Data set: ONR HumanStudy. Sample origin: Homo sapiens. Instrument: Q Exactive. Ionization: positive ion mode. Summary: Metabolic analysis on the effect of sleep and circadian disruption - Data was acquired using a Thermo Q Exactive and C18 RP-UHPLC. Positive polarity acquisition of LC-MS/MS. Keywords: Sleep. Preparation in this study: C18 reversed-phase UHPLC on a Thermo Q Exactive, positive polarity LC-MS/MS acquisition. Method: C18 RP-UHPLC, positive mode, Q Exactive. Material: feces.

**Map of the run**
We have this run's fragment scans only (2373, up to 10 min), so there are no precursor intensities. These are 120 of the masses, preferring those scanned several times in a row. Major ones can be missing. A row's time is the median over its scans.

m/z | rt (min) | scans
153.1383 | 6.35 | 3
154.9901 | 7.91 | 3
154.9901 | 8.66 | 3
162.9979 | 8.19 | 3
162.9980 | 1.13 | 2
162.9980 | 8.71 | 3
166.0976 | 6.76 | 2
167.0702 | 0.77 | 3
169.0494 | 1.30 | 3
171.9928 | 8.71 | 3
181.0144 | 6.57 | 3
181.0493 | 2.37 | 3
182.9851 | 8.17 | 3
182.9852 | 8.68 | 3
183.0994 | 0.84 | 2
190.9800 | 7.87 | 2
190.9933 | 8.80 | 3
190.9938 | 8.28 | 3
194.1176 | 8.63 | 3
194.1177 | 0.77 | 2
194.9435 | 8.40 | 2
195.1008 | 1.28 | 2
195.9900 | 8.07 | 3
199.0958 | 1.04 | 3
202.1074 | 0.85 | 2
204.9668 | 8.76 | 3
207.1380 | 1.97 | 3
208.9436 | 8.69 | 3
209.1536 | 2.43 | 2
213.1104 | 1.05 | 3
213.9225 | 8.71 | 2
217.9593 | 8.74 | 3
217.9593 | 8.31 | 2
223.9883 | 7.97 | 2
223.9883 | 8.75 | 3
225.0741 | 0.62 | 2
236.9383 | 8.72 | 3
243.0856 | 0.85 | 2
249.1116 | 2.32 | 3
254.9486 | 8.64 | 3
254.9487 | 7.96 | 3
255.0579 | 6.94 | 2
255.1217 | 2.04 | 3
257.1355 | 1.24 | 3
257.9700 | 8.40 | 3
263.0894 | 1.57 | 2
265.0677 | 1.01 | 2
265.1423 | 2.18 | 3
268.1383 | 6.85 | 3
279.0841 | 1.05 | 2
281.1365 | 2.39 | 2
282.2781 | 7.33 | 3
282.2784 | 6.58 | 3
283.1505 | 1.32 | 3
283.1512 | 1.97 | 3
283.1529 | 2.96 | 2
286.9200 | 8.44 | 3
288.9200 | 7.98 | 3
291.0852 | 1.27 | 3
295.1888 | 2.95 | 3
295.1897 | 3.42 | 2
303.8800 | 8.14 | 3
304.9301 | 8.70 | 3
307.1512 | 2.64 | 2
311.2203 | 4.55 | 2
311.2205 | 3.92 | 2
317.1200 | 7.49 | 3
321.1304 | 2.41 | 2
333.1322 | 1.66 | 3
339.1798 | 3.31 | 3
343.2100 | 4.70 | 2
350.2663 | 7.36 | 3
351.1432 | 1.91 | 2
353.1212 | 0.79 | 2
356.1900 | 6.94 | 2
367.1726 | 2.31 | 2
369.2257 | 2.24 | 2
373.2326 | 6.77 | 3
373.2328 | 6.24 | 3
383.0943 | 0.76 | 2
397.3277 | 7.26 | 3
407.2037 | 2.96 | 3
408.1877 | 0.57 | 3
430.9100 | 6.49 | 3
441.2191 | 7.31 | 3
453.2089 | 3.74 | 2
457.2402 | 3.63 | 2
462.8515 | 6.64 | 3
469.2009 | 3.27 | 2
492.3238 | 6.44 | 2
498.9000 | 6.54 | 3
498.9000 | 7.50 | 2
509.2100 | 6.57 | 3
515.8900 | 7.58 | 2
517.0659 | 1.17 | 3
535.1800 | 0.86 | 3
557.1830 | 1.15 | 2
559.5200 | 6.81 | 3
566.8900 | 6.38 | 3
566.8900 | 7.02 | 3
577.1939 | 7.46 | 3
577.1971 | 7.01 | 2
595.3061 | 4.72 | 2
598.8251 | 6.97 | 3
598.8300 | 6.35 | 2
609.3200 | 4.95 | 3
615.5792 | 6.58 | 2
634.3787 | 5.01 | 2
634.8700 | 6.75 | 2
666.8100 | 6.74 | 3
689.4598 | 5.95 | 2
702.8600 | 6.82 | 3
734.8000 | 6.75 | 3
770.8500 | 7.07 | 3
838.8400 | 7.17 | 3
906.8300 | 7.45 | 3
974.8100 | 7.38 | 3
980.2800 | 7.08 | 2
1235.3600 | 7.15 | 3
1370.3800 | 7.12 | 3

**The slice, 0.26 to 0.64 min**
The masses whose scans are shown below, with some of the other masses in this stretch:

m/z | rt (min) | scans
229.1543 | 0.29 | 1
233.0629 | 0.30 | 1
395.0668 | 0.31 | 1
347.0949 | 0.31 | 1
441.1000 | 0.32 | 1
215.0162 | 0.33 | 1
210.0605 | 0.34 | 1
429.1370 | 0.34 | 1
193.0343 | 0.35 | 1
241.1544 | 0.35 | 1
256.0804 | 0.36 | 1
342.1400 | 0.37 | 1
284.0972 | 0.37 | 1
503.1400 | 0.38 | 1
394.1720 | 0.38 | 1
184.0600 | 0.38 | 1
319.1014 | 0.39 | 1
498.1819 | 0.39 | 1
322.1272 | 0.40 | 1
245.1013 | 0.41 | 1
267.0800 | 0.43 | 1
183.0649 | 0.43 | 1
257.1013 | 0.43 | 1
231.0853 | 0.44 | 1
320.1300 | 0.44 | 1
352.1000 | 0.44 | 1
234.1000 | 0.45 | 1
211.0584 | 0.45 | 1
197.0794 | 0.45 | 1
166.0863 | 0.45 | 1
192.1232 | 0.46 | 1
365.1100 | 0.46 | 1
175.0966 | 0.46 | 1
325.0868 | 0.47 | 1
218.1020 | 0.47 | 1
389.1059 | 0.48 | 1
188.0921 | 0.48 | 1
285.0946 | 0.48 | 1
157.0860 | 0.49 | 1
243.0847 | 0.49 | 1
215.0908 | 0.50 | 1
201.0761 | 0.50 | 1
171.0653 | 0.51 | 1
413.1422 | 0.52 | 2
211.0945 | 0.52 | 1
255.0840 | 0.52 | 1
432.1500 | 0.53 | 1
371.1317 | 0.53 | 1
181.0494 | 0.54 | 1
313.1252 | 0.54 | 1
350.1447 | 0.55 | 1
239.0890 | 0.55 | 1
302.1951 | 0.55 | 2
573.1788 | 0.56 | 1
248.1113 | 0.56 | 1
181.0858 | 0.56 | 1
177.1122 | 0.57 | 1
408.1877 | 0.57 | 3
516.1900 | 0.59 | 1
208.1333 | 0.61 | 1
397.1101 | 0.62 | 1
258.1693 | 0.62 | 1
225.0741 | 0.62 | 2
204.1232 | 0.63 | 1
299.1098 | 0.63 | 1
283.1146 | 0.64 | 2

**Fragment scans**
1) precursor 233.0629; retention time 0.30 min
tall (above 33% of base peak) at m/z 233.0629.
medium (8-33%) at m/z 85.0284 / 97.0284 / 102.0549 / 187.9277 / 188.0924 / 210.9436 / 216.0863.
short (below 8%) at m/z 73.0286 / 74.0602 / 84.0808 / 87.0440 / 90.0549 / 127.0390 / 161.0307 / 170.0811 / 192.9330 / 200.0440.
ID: Low-mass fragments fit 102.0549 C4H8NO2+, 90.0549 C3H8NO2+, 87.0440 C4H7O2+, 74.0602 C3H8NO+, 73.0286 C3H5O2+. No confident formula. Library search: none.

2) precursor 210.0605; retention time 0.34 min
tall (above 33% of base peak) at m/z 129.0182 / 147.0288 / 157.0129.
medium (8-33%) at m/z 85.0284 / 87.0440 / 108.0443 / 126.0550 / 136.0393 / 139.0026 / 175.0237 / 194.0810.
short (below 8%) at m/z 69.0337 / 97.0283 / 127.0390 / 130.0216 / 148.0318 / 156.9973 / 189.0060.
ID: [M+NH4]+ of C6H8O7, probably Citric acid, O=C(O)CC(O)(CC(=O)O)C(=O)O. Likely class: Carboxylic acids and derivatives.
Ranked candidates for C6H8O7 [M+NH4]+: Citric acid, O=C(O)CC(O)(CC(=O)O)C(=O)O, p=0.85; none of these, p=0.15
Peak assignments: m/z 69.0337 C4H5O+ (loss of C2H7NO6); m/z 85.0284 C4H5O2+ (loss of C2H7NO5); m/z 87.0440 C4H7O2+ (loss of C2H5NO5); m/z 97.0283 C5H5O2+; m/z 129.0182 C5H5O4+; m/z 147.0288 C5H7O5+ (loss of CH5NO2); m/z 157.0129 C6H5O5+ (loss of 2 H2O + NH3); m/z 175.0237 C6H7O6+ (loss of H2O + NH3)

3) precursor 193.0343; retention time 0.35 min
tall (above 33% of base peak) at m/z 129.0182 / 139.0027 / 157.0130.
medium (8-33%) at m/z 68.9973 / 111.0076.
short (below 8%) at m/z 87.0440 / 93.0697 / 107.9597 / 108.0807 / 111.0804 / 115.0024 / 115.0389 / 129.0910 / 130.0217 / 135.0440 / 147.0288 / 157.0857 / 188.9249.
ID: Elutes with scan 2, and together they fit one molecule, C6H8O7, as [M+NH4]+ there and [M+H]+ here. [M+H]+ of C6H8O7. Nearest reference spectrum Citric acid, O=C(O)CC(O)(CC(=O)O)C(=O)O; the fit is partial, so an isomer is as likely. Belongs to Organic acids and derivatives / Carboxylic acids and derivatives.
Peak assignments: m/z 68.9973 C3HO2+ (loss of C3H8O5); m/z 111.0076 C5H3O3+; m/z 115.0024 C4H3O4+ (loss of C2H6O3); m/z 129.0182 C5H5O4+ (loss of CH2O2 + H2O); m/z 147.0288 C5H7O5+ (loss of CH2O2); m/z 157.0130 C6H5O5+ (loss of 2 H2O)

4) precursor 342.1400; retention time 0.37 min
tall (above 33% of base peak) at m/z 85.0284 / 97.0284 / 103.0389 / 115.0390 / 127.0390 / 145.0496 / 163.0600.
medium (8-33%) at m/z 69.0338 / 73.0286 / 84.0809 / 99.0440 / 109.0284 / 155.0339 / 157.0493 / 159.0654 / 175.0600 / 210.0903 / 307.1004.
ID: Ion formula C12H24NO10+; adduct and structure open.
Peak assignments: m/z 69.0338 C4H5O+; m/z 73.0286 C3H5O2+; m/z 85.0284 C4H5O2+; m/z 97.0284 C5H5O2+; m/z 99.0440 C5H7O2+; m/z 103.0389 C4H7O3+; m/z 109.0284 C6H5O2+; m/z 115.0390 C5H7O3+; m/z 127.0390 C6H7O3+; m/z 145.0496 C6H9O4+ (loss of C6H15NO6); m/z 155.0339 C7H7O4+; m/z 157.0493 C7H9O4+; m/z 159.0654 C7H11O4+ (loss of C5H13NO6); m/z 163.0600 C6H11O5+ (loss of C6H13NO5); m/z 175.0600 C7H11O5+ (loss of C5H13NO5); m/z 307.1004 C12H19O9+ (loss of H2O + NH3)

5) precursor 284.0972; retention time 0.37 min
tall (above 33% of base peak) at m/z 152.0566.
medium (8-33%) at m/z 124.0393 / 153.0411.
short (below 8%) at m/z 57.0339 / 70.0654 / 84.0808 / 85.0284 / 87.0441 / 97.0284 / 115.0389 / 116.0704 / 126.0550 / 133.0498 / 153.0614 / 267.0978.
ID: Likely Guanosine, Nc1nc2c(ncn2C2OC(CO)C(O)C2O)c(=O)[nH]1 or a close isomer (C10H13N5O5, [M+H]+). Likely class: Purine nucleosides.
Peak assignments: m/z 84.0808 C5H10N+; m/z 85.0284 C4H5O2+ (loss of C6H9N5O3); m/z 124.0393 C6H6NO2+ (loss of C4H8N4O3); m/z 152.0566 C5H6N5O+ (loss of C5H8O4); m/z 153.0411 C5H5N4O2+ (loss of C5H9NO3)

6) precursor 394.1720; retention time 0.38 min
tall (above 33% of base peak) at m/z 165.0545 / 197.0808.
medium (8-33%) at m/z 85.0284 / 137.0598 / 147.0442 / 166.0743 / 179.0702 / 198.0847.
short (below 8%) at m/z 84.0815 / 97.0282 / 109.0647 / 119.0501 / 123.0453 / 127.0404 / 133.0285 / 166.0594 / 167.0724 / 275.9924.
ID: Ion C16H28NO10+, likely [M+NH4]+ of C16H24O10; structure open.
Ranked candidates for C16H24O10 [M+NH4]+: Guaiacylglycerol 2-glucoside, COc1cc(C(O)C(CO)OC2OC(CO)C(O)C(O)C2O)ccc1O, p=0.06; COc1cc(C(O)C(O)CO)ccc1OC1OC(CO)C(O)C(O)C1O, p=0.06; none of these, p=0.88
Peak assignments: m/z 85.0284 C4H5O2+; m/z 97.0282 C5H5O2+; m/z 109.0647 C7H9O+; m/z 123.0453 C7H7O2+; m/z 133.0285 C8H5O2+; m/z 137.0598 C8H9O2+; m/z 147.0442 C9H7O2+; m/z 165.0545 C9H9O3+; m/z 179.0702 C10H11O3+; m/z 197.0808 C10H13O4+ (loss of C6H15NO6)

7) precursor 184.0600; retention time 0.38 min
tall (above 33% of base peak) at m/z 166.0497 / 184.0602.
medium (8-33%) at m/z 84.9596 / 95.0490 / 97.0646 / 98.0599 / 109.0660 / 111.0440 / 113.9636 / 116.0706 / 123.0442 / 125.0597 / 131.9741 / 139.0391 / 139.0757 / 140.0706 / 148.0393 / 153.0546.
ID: Ion formula C8H10NO4+; adduct and structure open.
Peak assignments: m/z 95.0490 C6H7O+ (loss of C2H3NO3); m/z 97.0646 C6H9O+ (loss of C2HNO3); m/z 98.0599 C5H8NO+ (loss of C3H2O3); m/z 109.0660 C7H9O+ (loss of CHNO3); m/z 111.0440 C6H7O2+ (loss of C2H3NO2); m/z 123.0442 C7H7O2+ (loss of CH3NO2); m/z 125.0597 C7H9O2+ (loss of CHNO2); m/z 139.0391 C7H7O3+ (loss of CH3NO); m/z 140.0706 C7H10NO2+ (loss of CO2); m/z 148.0393 C8H6NO2+ (loss of 2 H2O); m/z 166.0497 C8H8NO3+ (loss of H2O); m/z 184.0602 C8H10NO4+ precursor

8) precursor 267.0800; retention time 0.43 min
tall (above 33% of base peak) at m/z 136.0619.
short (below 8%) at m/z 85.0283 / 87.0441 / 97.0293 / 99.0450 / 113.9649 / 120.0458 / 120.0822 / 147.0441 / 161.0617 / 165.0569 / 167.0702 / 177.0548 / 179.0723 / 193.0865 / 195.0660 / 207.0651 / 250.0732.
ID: Tentative formulas, best first: C12H15N2O3S+, score 0.62. Top candidate: [M+H]+ of C12H14N2O3S. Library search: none.

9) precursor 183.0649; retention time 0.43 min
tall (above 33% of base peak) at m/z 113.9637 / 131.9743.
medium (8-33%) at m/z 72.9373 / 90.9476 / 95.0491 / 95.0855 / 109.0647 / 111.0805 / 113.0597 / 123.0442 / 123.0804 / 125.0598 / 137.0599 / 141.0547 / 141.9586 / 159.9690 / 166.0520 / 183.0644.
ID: Ion C9H11O4+, likely [M+H]+ of C9H10O4; structure open. Much of the strong signal is not assigned to this ion.

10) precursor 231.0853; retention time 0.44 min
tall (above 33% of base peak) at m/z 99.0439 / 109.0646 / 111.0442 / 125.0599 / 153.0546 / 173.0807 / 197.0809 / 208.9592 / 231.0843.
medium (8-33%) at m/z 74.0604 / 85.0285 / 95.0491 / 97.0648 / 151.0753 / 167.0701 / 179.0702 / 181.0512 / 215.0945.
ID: Losses from the precursor: CH2O2 + H2O to 167.0701, C5H8O4 to 99.0439, C6H10O4 to 85.0285. Low-mass fragments fit 85.0285 C4H5O2+, 74.0604 C3H8NO+. No confident formula. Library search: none.

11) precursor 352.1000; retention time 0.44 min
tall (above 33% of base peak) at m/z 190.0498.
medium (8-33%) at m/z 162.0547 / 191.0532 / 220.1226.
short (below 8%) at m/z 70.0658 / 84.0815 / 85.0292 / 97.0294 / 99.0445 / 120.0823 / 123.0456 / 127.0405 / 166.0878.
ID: Ion C16H18NO8+, likely [M+H]+ of C16H17NO8; structure open. A better scan would help confirm this.
Peak assignments: m/z 84.0815 C5H10N+; m/z 85.0292 C4H5O2+; m/z 162.0547 C9H8NO2+ (loss of C7H10O6); m/z 190.0498 C10H8NO3+ (loss of C6H10O5)

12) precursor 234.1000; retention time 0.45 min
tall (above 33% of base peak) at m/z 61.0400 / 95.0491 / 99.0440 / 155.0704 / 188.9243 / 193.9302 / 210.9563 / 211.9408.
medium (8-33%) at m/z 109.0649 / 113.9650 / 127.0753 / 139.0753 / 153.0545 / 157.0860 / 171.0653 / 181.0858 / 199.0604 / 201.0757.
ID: No confident formula. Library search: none.

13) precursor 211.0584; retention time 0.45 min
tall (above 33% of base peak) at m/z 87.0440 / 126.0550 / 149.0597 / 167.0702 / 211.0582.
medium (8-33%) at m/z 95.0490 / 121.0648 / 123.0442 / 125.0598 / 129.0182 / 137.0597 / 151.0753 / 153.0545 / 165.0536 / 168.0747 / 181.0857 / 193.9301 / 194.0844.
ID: Ion formula probably C10H11O5+. The call may need more than this one scan.
Peak assignments: m/z 87.0440 C4H7O2+ (loss of C6H4O3); m/z 95.0490 C6H7O+ (loss of C4H4O4); m/z 121.0648 C8H9O+ (loss of C2H2O4); m/z 123.0442 C7H7O2+ (loss of C3H4O3); m/z 125.0598 C7H9O2+ (loss of C3H2O3); m/z 129.0182 C5H5O4+ (loss of C5H6O); m/z 137.0597 C8H9O2+ (loss of C2H2O3); m/z 149.0597 C9H9O2+ (loss of CH2O3); m/z 153.0545 C8H9O3+ (loss of C2H2O2); m/z 165.0536 C9H9O3+ (loss of CH2O2); m/z 167.0702 C9H11O3+ (loss of CO2); m/z 211.0582 C10H11O5+ precursor

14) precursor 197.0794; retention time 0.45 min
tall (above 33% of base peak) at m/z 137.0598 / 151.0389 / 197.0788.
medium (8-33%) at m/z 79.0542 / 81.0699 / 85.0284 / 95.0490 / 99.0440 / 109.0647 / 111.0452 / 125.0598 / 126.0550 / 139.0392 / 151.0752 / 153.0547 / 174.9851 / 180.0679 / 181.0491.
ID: Ion formula C8H14NaO4+; adduct and structure open. This ion alone may not settle the call.

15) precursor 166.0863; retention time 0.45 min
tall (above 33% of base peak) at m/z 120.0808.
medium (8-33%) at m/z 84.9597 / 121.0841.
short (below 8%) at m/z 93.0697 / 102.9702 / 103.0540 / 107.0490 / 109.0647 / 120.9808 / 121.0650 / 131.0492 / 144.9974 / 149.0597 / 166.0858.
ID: Ion formula C9H12NO2+; adduct and structure open.
Peak assignments: m/z 120.0808 C8H10N+ (loss of CH2O2); m/z 166.0858 C9H12NO2+ precursor

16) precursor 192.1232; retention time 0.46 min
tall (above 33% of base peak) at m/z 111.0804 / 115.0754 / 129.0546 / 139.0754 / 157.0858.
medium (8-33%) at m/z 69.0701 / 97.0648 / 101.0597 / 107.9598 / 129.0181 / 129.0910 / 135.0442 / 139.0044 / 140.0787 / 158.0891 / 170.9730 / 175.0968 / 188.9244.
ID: Ion C8H18NO4+, likely [M+NH4]+ of C8H14O4; structure open.
Peak assignments: m/z 69.0701 C5H9+ (loss of C3H9NO4); m/z 97.0648 C6H9O+; m/z 101.0597 C5H9O2+ (loss of C3H9NO2); m/z 111.0804 C7H11O+; m/z 115.0754 C6H11O2+ (loss of C2H7NO2); m/z 129.0546 C6H9O3+; m/z 129.0910 C7H13O2+ (loss of CH5NO2); m/z 139.0754 C8H11O2+ (loss of 2 H2O + NH3); m/z 157.0858 C8H13O3+ (loss of H2O + NH3); m/z 175.0968 C8H15O4+ (loss of NH3)

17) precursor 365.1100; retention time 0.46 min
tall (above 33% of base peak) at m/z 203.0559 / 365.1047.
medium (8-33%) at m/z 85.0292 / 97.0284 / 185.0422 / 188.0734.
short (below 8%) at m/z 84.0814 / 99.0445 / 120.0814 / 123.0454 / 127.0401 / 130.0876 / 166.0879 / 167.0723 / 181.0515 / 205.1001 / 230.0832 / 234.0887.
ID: Losses from the precursor: C6H10O5 to 203.0559. Low-mass fragments fit 130.0876 C6H12NO2+, 120.0814 C8H10N+, 85.0292 C4H5O2+, 84.0814 C5H10N+. Often a marker: 84.0814 (lysine or pipecolate immonium); isomers are possible. Tentative formulas, best first: C18H16F3N2O3+, score 0.12. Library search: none.

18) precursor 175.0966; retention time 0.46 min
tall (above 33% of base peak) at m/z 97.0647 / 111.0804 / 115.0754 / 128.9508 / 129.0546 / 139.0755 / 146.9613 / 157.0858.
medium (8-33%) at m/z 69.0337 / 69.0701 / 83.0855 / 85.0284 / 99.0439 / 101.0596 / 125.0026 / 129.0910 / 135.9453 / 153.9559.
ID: Appears at about the same time as scan 16, and together they fit one molecule, C8H14O4, as [M+NH4]+ there and [M+H]+ here. That would make the ion C8H15O4+.
Peak assignments: m/z 69.0337 C4H5O+ (loss of C4H10O3); m/z 69.0701 C5H9+ (loss of C3H6O4); m/z 83.0855 C6H11+ (loss of C2H4O4); m/z 85.0284 C4H5O2+ (loss of C4H10O2); m/z 97.0647 C6H9O+ (loss of C2H6O3); m/z 99.0439 C5H7O2+ (loss of C3H8O2); m/z 101.0596 C5H9O2+ (loss of C3H6O2); m/z 111.0804 C7H11O+ (loss of CH2O2 + H2O); m/z 115.0754 C6H11O2+ (loss of C2H4O2); m/z 129.0546 C6H9O3+ (loss of C2H6O); m/z 129.0910 C7H13O2+ (loss of CH2O2); m/z 139.0755 C8H11O2+ (loss of 2 H2O); m/z 157.0858 C8H13O3+ (loss of H2O)

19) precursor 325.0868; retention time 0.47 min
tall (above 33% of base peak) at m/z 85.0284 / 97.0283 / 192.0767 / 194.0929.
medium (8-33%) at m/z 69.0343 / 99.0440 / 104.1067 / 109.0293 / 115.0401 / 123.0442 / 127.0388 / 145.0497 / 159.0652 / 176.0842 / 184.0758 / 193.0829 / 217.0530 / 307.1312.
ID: Low-mass fragments fit 109.0293 C6H5O2+, 104.1067 C5H14NO+, 85.0284 C4H5O2+. Often a marker: 104.1067 (choline); isomers are possible. No confident formula. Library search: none.

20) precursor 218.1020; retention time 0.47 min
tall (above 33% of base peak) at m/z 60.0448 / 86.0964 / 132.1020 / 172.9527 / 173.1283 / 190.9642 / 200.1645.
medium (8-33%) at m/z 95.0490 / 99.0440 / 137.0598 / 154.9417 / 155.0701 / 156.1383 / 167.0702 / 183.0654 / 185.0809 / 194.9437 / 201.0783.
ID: Ion C9H16NO5+, likely [M+H]+ of C9H15NO5; structure open. A better scan would help confirm this.
Peak assignments: m/z 60.0448 C2H6NO+ (loss of C7H10O4); m/z 86.0964 C5H12N+ (loss of C4H4O5); m/z 95.0490 C6H7O+ (loss of C3H9NO4); m/z 99.0440 C5H7O2+ (loss of C4H9NO3); m/z 132.1020 C6H14NO2+ (loss of C3H2O3); m/z 137.0598 C8H9O2+; m/z 155.0701 C8H11O3+ (loss of CH5NO2); m/z 183.0654 C9H11O4+ (loss of H2O + NH3)

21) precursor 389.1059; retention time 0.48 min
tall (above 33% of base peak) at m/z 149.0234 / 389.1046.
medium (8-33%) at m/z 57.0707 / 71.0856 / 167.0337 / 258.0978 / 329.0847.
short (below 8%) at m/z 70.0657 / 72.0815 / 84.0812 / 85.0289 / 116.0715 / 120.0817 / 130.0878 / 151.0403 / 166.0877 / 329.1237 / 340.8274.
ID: Ion C14H22NaO11+, likely [M+Na]+ of C14H22O11; structure open. This ion alone may not settle the call.
Peak assignments: m/z 57.0707 C4H9+; m/z 71.0856 C5H11+; m/z 85.0289 C4H5O2+; m/z 149.0234 C8H5O3+; m/z 167.0337 C8H7O4+; m/z 329.0847 C12H18NaO9+ (loss of C2H4O2); m/z 389.1046 C14H22NaO11+ precursor

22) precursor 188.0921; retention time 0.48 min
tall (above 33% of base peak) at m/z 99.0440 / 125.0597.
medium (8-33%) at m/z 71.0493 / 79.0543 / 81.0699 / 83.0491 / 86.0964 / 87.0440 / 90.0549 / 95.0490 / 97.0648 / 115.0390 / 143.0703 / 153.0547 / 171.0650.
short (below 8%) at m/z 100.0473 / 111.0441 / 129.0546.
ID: Ion C8H14NO4+, likely [M+H]+ of C8H13NO4; structure open.
Ranked candidates for C8H13NO4 [M+H]+: 2-(4-oxopentanoylamino)propanoic acid, CC(=O)CCC(=O)NC(C)C(=O)O, p=0.49; none of these, p=0.51
Peak assignments: m/z 71.0493 C4H7O+ (loss of C4H7NO3); m/z 79.0543 C6H7+ (loss of C2H7NO4); m/z 81.0699 C6H9+ (loss of C2H5NO4); m/z 83.0491 C5H7O+ (loss of C3H7NO3); m/z 86.0964 C5H12N+ (loss of C3H2O4); m/z 87.0440 C4H7O2+ (loss of C4H7NO2); m/z 90.0549 C3H8NO2+ (loss of C5H6O2); m/z 95.0490 C6H7O+ (loss of C2H7NO3); m/z 97.0648 C6H9O+ (loss of C2H5NO3); m/z 99.0440 C5H7O2+ (loss of C3H7NO2); m/z 111.0441 C6H7O2+ (loss of C2H7NO2); m/z 115.0390 C5H7O3+ (loss of C3H7NO); m/z 125.0597 C7H9O2+ (loss of CH5NO2); m/z 129.0546 C6H9O3+ (loss of C2H5NO); m/z 143.0703 C7H11O3+ (loss of CH3NO); m/z 153.0547 C8H9O3+ (loss of H2O + NH3); m/z 171.0650 C8H11O4+ (loss of NH3)

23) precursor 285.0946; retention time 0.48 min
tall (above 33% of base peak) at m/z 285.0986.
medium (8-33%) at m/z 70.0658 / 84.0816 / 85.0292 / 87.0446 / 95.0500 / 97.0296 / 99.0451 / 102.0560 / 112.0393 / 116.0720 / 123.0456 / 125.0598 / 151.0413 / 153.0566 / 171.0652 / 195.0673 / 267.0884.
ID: Low-mass fragments fit 116.0720 C5H10NO2+, 112.0393 C5H6NO2+, 102.0560 C4H8NO2+, 99.0451 C5H7O2+, 97.0296 C5H5O2+, 95.0500 C6H7O+, 87.0446 C4H7O2+, 85.0292 C4H5O2+, 84.0816 C5H10N+, 70.0658 C4H8N+. Often a marker: 84.0816 (lysine or pipecolate immonium), 70.0658 (proline immonium); isomers are possible. No confident formula. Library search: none.

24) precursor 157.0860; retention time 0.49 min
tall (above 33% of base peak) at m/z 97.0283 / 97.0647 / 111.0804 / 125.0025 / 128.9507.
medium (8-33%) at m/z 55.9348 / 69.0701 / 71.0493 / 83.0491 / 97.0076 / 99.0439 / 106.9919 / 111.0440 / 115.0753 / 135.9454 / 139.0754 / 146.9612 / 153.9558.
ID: Comes out with scan 16, and together they fit one molecule, C8H14O4, as [M+NH4]+ there and [M+H-H2O]+ here. So this ion is probably C8H13O3+.
Peak assignments: m/z 69.0701 C5H9+ (loss of C3H4O3); m/z 71.0493 C4H7O+ (loss of C4H6O2); m/z 83.0491 C5H7O+ (loss of C3H6O2); m/z 97.0283 C5H5O2+ (loss of C3H8O); m/z 97.0647 C6H9O+ (loss of C2H4O2); m/z 99.0439 C5H7O2+ (loss of C3H6O); m/z 111.0440 C6H7O2+ (loss of C2H6O); m/z 111.0804 C7H11O+ (loss of CH2O2); m/z 115.0753 C6H11O2+ (loss of C2H2O); m/z 139.0754 C8H11O2+ (loss of H2O)

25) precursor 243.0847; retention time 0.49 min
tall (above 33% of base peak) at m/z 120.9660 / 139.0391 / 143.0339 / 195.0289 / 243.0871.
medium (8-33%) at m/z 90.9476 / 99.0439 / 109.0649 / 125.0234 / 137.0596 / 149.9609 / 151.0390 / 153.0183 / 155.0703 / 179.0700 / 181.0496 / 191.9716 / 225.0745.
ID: Losses from the precursor: H2O to 225.0745, CH2O2 + H2O to 179.0700. No confident formula. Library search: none.

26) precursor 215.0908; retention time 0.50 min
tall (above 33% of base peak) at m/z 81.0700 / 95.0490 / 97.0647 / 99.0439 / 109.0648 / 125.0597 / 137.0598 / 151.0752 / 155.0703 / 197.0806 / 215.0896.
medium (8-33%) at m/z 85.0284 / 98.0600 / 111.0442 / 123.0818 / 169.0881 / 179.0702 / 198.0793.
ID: Losses from the precursor: H2O to 197.0806, 2 H2O to 179.0702, C2H4O2 to 155.0703, CH2O2 + H2O to 151.0752. Low-mass fragments fit 85.0284 C4H5O2+, 81.0700 C6H9+. No confident formula. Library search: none.

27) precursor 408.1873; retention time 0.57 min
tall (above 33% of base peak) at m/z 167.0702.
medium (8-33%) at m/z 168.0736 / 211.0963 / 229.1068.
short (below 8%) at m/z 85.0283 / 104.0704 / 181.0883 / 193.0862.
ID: Tentatively COc1cc(CC(O)CO)cc(OC)c1OC1OC(CO)C(O)C(O)C1O or a related isomer (C17H26O10, [M+NH4]+).
Peak assignments: m/z 167.0702 C9H11O3+; m/z 193.0862 C11H13O3+; m/z 211.0963 C11H15O4+ (loss of C6H15NO6); m/z 229.1068 C11H17O5+ (loss of C6H13NO5)

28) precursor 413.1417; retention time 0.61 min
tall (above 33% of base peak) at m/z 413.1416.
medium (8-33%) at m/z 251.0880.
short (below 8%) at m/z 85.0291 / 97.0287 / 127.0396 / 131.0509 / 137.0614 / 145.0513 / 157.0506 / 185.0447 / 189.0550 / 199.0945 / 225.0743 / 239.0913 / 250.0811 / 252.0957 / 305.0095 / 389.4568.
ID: Elutes with scan 27, and the two masses fit one molecule, C17H26O10, as [M+NH4]+ there and [M+Na]+ here. Tentatively COc1cc(CC(O)CO)cc(OC)c1OC1OC(CO)C(O)C(O)C1O or a related isomer (C17H26O10, [M+Na]+).
Peak assignments: m/z 97.0287 C5H5O2+; m/z 127.0396 C6H7O3+; m/z 185.0447 C8H9O5+; m/z 189.0550 C11H9O3+; m/z 199.0945 C8H16NaO4+; m/z 239.0913 C12H15O5+ (loss of C5H11NaO5); m/z 251.0880 C11H16NaO5+ (loss of C6H10O5); m/z 413.1416 C17H26NaO10+ precursor

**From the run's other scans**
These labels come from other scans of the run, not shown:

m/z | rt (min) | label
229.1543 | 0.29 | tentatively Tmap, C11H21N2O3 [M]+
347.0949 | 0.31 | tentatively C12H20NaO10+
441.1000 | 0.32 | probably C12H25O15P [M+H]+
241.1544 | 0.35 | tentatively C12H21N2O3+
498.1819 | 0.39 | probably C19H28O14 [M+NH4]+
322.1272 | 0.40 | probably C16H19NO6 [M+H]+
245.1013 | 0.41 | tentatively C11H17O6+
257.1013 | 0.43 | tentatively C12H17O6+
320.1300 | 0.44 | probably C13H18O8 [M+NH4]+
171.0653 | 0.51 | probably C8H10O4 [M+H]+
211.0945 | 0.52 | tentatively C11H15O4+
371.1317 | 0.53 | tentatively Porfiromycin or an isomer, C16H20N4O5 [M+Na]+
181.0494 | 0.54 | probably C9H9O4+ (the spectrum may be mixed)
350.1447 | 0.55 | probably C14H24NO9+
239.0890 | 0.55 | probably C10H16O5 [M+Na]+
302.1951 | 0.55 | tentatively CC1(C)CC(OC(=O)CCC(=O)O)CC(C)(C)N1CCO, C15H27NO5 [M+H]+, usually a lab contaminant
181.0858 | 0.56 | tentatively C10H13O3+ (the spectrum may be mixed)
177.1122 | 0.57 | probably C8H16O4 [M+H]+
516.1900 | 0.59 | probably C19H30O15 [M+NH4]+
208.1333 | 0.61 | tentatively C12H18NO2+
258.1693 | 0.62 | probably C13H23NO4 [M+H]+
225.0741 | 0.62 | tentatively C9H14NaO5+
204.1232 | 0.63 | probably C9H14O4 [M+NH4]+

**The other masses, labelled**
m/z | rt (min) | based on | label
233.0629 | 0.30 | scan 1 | unassigned
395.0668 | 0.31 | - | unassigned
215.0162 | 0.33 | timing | probably [M+Na]+ of the molecule that gives 210.0605 (likely Citric acid)
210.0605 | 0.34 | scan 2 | likely Citric acid, C6H8O7 [M+NH4]+
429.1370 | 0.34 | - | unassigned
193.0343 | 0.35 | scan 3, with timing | probably [M+H]+ of the molecule that gives 210.0605 (likely Citric acid)
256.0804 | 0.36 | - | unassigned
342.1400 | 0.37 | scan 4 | C12H24NO10+
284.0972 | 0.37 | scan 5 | likely Guanosine or an isomer, C10H13N5O5 [M+H]+
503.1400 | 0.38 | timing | probably [M+Na]+ of the molecule that gives 498.1819 (C19H28O14)
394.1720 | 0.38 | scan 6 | probably C16H24O10 [M+NH4]+
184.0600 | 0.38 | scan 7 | C8H10NO4+
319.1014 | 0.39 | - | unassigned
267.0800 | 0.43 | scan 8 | unassigned
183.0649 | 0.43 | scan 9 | probably C9H10O4 [M+H]+ (the spectrum may be mixed)
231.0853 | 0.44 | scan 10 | unassigned
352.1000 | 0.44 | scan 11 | probably C16H17NO8 [M+H]+
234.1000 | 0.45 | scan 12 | unassigned
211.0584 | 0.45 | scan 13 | tentatively C10H11O5+
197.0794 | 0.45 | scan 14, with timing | probably [M+Na]+ of the molecule that gives 175.0966 (C8H14O4)
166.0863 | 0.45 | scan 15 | C9H12NO2+
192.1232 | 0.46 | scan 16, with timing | probably [M+NH4]+ of the molecule that gives 175.0966 (C8H14O4)
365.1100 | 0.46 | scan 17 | unassigned
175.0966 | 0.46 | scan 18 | probably C8H14O4 [M+H]+
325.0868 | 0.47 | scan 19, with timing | probably [M+Na]+ of the molecule that gives 320.1300 (C13H18O8)
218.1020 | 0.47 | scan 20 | probably C9H15NO5 [M+H]+
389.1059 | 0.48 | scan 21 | probably C14H22O11 [M+Na]+
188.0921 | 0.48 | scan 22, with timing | probably [M+NH4]+ of the molecule that gives 171.0653 (C8H10O4)
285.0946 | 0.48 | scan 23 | unassigned
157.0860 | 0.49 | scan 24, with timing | probably [M+H-H2O]+ of the molecule that gives 175.0966 (C8H14O4)
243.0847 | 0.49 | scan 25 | unassigned
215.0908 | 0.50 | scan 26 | unassigned
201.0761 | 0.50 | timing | probably [M+H-NH3]+ of the molecule that gives 218.1020 (C9H15NO5)
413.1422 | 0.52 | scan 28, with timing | probably [M+Na]+ of the molecule that gives 408.1877 (tentatively COc1cc(CC(O)CO)cc(OC)c1OC1OC(CO)C(O)C(O)C1O or an isomer)
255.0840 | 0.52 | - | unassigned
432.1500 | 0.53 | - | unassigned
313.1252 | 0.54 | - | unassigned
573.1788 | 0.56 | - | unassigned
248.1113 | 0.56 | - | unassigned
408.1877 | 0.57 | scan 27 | tentatively COc1cc(CC(O)CO)cc(OC)c1OC1OC(CO)C(O)C(O)C1O or an isomer, C17H26O10 [M+NH4]+
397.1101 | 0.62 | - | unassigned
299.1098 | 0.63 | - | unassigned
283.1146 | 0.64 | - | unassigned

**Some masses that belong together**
- At 0.34 min, 3 masses probably come from one molecule, likely Citric acid (C6H8O7): 210.0605 [M+NH4]+, 193.0343 [M+H]+ and 215.0162 [M+Na]+.
- At 0.39 min, 2 masses probably come from one molecule, C19H28O14: 498.1819 [M+NH4]+ and 503.1400 [M+Na]+.
- At 0.44 min, 2 masses probably come from one molecule, C13H18O8: 320.1300 [M+NH4]+ and 325.0868 [M+Na]+.
- At 0.46 min, 4 masses probably come from one molecule, C8H14O4: 175.0966 [M+H]+, 197.0794 [M+Na]+, 192.1232 [M+NH4]+ and 157.0860 [M+H-H2O]+.
- At 0.47 min, 2 masses probably come from one molecule, C9H15NO5: 218.1020 [M+H]+ and 201.0761 [M+H-NH3]+.
- At 0.51 min, 2 masses probably come from one molecule, C8H10O4: 171.0653 [M+H]+ and 188.0921 [M+NH4]+.
- At 0.57 min, 2 masses probably come from one molecule, tentatively COc1cc(CC(O)CO)cc(OC)c1OC1OC(CO)C(O)C(O)C1O or an isomer (C17H26O10): 408.1877 [M+NH4]+ and 413.1422 [M+Na]+.